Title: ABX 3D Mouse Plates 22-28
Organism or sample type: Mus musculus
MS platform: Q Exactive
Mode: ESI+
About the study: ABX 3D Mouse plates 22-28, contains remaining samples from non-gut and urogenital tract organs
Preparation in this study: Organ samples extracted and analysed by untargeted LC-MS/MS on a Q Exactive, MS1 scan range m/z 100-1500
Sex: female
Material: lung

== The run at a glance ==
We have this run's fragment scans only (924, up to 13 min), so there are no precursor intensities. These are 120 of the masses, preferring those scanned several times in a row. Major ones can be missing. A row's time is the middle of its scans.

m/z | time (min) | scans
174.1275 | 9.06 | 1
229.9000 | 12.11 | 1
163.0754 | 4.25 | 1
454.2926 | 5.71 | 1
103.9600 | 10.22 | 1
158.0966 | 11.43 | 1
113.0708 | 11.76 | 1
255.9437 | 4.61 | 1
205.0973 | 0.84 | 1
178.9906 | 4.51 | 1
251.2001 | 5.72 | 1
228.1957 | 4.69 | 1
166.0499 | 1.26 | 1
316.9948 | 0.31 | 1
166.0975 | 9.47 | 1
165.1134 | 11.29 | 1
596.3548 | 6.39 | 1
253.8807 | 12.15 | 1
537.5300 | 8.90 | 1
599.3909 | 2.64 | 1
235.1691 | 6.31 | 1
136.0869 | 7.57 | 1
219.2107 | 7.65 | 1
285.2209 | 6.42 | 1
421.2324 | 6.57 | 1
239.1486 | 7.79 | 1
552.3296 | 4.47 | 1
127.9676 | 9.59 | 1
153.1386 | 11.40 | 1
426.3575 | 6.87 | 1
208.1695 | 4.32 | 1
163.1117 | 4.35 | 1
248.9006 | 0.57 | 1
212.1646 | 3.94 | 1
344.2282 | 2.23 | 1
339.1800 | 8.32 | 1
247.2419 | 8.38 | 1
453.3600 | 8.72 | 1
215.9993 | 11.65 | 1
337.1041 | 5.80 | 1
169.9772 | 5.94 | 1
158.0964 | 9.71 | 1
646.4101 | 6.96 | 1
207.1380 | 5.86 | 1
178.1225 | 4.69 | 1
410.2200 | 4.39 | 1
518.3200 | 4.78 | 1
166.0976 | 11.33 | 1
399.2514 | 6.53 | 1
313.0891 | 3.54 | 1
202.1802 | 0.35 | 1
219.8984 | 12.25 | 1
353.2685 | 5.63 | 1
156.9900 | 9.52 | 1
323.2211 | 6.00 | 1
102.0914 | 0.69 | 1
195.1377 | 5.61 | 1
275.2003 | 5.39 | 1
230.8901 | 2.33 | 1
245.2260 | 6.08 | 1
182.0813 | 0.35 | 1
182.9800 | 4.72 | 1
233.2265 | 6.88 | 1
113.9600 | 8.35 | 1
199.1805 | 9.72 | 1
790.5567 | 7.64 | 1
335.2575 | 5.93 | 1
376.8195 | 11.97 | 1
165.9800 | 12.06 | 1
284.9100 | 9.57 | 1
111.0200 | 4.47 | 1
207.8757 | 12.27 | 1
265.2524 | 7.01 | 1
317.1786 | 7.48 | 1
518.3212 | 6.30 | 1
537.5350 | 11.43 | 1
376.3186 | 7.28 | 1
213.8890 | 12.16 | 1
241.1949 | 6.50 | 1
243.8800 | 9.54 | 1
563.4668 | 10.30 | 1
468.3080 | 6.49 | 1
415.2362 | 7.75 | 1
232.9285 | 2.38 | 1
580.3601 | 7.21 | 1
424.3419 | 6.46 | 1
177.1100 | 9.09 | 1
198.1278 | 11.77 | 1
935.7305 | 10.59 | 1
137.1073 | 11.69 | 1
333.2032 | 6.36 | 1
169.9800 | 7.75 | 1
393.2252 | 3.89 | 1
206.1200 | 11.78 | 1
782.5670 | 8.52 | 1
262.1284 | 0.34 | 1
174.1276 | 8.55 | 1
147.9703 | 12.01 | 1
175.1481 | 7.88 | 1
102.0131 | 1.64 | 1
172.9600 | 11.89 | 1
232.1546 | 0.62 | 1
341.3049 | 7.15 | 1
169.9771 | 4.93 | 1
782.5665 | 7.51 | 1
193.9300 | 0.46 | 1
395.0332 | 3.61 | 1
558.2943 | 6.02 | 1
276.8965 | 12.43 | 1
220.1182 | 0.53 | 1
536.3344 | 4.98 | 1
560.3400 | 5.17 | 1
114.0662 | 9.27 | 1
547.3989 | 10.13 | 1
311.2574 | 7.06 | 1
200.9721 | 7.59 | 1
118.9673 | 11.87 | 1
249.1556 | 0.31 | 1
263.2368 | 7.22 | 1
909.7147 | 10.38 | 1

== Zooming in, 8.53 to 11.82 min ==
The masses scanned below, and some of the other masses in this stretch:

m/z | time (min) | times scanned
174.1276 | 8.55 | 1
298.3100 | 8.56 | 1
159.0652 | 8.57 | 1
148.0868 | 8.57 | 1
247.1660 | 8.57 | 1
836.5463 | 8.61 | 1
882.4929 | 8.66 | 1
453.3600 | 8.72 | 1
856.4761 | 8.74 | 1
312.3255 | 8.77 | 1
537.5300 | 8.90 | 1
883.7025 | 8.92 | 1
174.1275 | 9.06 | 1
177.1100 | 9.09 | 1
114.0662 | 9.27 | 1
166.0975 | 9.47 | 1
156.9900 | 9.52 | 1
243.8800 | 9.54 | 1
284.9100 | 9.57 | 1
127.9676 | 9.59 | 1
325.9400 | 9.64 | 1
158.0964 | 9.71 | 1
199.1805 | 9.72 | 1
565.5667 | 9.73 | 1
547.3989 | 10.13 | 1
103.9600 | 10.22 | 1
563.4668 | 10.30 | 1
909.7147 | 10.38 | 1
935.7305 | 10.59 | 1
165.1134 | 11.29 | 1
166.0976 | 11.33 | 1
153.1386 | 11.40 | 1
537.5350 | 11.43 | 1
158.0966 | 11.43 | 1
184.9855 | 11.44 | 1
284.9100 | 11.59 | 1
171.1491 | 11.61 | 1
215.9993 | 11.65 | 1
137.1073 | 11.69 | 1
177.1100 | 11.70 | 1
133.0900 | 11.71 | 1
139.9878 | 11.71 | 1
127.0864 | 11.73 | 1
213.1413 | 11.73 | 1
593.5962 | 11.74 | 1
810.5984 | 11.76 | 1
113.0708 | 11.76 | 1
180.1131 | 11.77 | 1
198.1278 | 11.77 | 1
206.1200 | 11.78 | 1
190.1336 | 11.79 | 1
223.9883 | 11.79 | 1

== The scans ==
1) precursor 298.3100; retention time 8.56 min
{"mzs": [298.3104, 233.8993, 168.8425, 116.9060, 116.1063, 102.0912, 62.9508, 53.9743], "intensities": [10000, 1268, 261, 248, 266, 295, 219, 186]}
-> Likely formula C19H39NO ([M+H]+, ion C19H40NO+).

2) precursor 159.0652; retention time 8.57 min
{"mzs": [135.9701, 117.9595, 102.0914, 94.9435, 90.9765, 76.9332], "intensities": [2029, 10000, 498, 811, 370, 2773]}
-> Reads as inorganic or metal-containing ion. Confidence 0.80.

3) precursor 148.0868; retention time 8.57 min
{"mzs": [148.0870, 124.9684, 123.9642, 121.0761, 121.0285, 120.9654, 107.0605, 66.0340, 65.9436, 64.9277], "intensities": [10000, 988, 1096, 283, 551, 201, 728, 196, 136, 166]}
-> Best ion formula, uncertain: C8H10N3+.

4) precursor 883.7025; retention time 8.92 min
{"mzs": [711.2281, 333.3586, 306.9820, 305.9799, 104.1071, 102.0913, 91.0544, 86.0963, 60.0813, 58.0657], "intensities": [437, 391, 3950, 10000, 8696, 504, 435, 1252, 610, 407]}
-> By mass alone: 104.1071 C5H14NO+, 102.0913 C5H12NO+, 86.0963 C5H12N+, 60.0813 C3H10N+. Possible markers: 104.1071 (choline).

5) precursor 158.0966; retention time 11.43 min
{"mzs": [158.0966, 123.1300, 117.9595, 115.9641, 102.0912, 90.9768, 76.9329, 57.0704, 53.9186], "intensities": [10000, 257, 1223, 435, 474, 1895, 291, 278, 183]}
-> Reads as inorganic or metal-containing ion. A better scan would help confirm this. Confidence 0.78.

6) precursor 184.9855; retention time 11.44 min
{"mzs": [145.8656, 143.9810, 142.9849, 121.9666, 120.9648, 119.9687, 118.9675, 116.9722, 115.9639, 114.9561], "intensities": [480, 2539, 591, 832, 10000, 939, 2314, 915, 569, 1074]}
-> Reads as inorganic or metal-containing ion. Confidence 0.80.

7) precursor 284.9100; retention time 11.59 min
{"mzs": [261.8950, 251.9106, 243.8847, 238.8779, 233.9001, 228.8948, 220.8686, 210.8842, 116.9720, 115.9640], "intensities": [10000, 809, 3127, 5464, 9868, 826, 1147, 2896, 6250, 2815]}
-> Reads as inorganic or metal-containing ion. Confidence 0.80.

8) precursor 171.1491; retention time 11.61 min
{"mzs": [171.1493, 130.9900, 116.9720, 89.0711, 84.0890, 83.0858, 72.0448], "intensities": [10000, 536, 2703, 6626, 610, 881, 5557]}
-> Tentatively 3-Cyclohexyl-1,1-dimethylurea, CN(C)C(=O)NC1CCCCC1 (C9H18N2O, [M+H]+). Confidence 0.57.
Annotated peaks: 72.0448: C3H6NO+ (C6H13N lost); 83.0858: C6H11+ (C3H8N2O lost); 89.0711: C3H9N2O+ (C6H10 lost); 171.1493: C9H19N2O+ precursor
Candidates for C9H18N2O [M+H]+, with the chance of each: 3-Cyclohexyl-1,1-dimethylurea, CN(C)C(=O)NC1CCCCC1 0.57; something else 0.43

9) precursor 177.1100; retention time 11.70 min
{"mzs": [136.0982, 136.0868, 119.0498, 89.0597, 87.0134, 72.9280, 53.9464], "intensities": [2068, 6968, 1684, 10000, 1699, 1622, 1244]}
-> Possibly a dimer of the ion at 89.0597.

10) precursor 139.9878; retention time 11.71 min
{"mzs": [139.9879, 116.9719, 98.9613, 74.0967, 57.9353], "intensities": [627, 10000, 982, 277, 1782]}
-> Reads as nickel adduct ion (NiC4H6N2+). Confidence 0.60.

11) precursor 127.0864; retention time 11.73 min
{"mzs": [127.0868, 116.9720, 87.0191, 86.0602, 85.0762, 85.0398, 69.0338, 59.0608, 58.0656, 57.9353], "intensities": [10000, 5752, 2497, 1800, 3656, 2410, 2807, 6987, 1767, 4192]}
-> Likely formula C6H10N2O ([M+H]+, ion C6H11N2O+). Confidence 0.89.
Annotated peaks: 58.0656: C3H8N+ (C3H3NO lost); 59.0608: C2H7N2+ (C4H4O lost); 69.0338: C4H5O+ (C2H6N2 lost); 85.0398: C3H5N2O+ (C3H6 lost); 85.0762: C4H9N2+ (C2H2O lost); 86.0602: C4H8NO+ (C2H3N lost); 127.0868: C6H11N2O+ precursor
Candidates for C6H10N2O [M+H]+, with the chance of each: 2,4-dimethyl-4,5-dihydro-1H-pyrimidin-6-one, CC1=NC(C)CC(=O)N1 0.45; 2-methyl-1,4,5,6-tetrahydro-1,3-diazepin-7-one, CC1=NCCCC(=O)N1 0.06; something else 0.49

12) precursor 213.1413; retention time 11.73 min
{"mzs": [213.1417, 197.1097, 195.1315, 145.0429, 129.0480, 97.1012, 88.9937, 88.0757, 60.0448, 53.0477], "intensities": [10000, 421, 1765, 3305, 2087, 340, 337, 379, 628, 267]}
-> Neutral losses: H2O to 195.1315. By mass alone: 97.1012 C7H13+.

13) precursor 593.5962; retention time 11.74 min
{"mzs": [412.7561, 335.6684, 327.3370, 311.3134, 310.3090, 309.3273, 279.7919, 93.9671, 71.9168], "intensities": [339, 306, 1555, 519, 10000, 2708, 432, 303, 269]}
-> Composition C38H77N2O2+; not identified further.

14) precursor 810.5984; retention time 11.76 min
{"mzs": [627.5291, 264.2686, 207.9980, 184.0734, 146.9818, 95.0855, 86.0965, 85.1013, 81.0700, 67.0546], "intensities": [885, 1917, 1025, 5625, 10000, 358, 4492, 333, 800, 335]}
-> Composition C46H85NO8P+; not identified further. A better scan would help confirm this. Confidence 0.94.
Annotated peaks: 81.0700: C6H9+; 86.0965: C5H12N+; 184.0734: C5H15NO4P+; 264.2686: C18H34N+

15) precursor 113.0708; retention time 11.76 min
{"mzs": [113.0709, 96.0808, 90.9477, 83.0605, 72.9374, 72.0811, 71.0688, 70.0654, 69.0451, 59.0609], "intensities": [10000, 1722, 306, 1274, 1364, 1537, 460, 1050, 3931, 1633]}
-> Likely formula C5H8N2O ([M+H]+, ion C5H9N2O+). Confidence 0.90.
Annotated peaks: 59.0609: C2H7N2+ (C3H2O lost); 69.0451: C3H5N2+ (C2H4O lost); 70.0654: C4H8N+ (HNCO lost); 83.0605: C4H7N2+ (CH2O lost); 113.0709: C5H9N2O+ precursor
Candidates for C5H8N2O [M+H]+, with the chance of each: OCCn1ccnc1 0.18; something else 0.82

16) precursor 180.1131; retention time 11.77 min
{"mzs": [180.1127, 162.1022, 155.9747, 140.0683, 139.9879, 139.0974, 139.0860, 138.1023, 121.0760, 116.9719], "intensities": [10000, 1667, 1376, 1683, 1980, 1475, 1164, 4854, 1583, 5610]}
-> Best ion formula, uncertain: C9H14N3O+.

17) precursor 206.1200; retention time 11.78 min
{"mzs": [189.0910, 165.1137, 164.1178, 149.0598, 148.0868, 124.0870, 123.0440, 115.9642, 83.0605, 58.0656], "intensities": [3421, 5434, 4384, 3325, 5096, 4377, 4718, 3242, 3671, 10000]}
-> By mass alone: 58.0656 C3H8N+.

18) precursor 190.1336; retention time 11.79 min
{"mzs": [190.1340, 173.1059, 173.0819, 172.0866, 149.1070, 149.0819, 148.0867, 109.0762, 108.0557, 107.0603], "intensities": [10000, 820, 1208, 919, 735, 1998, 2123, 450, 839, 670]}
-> Best ion formula, uncertain: C11H16N3+. A better scan would help confirm this. Confidence 0.85.
Annotated peaks: 107.0603: C6H7N2+ (C5H9N lost); 108.0557: C5H6N3+ (C6H10 lost); 109.0762: C6H9N2+ (C5H7N lost); 148.0867: C8H10N3+ (C3H6 lost); 149.1070: C9H13N2+ (C2H3N lost); 190.1340: C11H16N3+ precursor

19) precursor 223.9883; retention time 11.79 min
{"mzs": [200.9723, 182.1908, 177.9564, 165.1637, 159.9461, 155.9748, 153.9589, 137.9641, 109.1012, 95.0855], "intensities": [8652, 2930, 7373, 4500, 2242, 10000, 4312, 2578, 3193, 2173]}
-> Reads as inorganic or metal-containing ion. Confidence 0.80.

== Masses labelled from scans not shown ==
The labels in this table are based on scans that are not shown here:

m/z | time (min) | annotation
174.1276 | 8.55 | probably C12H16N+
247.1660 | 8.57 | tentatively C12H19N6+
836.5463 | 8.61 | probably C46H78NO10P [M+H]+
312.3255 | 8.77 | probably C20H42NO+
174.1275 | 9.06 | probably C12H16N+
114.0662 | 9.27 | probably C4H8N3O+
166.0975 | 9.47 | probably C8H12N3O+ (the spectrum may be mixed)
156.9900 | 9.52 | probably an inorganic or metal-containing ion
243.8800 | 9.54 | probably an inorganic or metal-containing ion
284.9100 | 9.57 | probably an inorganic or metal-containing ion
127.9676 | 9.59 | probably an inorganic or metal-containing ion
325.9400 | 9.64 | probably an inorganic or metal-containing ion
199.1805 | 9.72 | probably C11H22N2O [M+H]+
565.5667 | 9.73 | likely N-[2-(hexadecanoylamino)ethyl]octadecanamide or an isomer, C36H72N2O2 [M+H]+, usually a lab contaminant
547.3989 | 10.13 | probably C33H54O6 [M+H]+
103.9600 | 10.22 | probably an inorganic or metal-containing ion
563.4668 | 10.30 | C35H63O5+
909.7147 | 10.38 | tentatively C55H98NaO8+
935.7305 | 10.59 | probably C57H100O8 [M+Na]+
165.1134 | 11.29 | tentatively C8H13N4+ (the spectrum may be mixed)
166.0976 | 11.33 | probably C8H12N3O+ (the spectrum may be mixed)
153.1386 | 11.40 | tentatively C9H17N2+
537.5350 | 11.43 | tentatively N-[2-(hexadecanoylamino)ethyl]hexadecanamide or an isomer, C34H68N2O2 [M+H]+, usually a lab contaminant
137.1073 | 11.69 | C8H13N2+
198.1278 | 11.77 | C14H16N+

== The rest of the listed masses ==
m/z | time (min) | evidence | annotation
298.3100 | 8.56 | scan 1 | probably C19H39NO [M+H]+
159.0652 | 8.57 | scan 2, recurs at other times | probably an inorganic or metal-containing ion (perhaps background, or a peak's tail)
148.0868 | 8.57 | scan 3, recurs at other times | tentatively C8H10N3+ (perhaps background, or a peak's tail)
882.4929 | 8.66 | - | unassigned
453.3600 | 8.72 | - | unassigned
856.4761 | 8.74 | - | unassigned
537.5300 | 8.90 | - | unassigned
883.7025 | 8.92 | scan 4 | unassigned
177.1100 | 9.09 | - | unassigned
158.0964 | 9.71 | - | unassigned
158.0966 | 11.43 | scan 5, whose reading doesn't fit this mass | unassigned
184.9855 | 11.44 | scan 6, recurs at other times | probably an inorganic or metal-containing ion (perhaps background, or a peak's tail)
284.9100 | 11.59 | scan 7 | probably an inorganic or metal-containing ion
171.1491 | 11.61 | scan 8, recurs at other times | tentatively 3-Cyclohexyl-1,1-dimethylurea, C9H18N2O [M+H]+ (perhaps background, or a peak's tail)
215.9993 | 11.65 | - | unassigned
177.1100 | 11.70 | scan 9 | unassigned
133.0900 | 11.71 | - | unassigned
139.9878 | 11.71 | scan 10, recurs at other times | probably a nickel adduct ion (perhaps background, or a peak's tail)
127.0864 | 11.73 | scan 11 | probably C6H10N2O [M+H]+
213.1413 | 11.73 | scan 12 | unassigned
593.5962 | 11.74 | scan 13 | probably C38H77N2O2+
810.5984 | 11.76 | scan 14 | probably C46H85NO8P+
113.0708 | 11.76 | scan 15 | probably C5H8N2O [M+H]+
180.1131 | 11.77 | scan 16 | tentatively C9H14N3O+
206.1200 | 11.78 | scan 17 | unassigned
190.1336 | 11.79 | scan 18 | tentatively C11H16N3+
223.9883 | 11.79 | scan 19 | probably an inorganic or metal-containing ion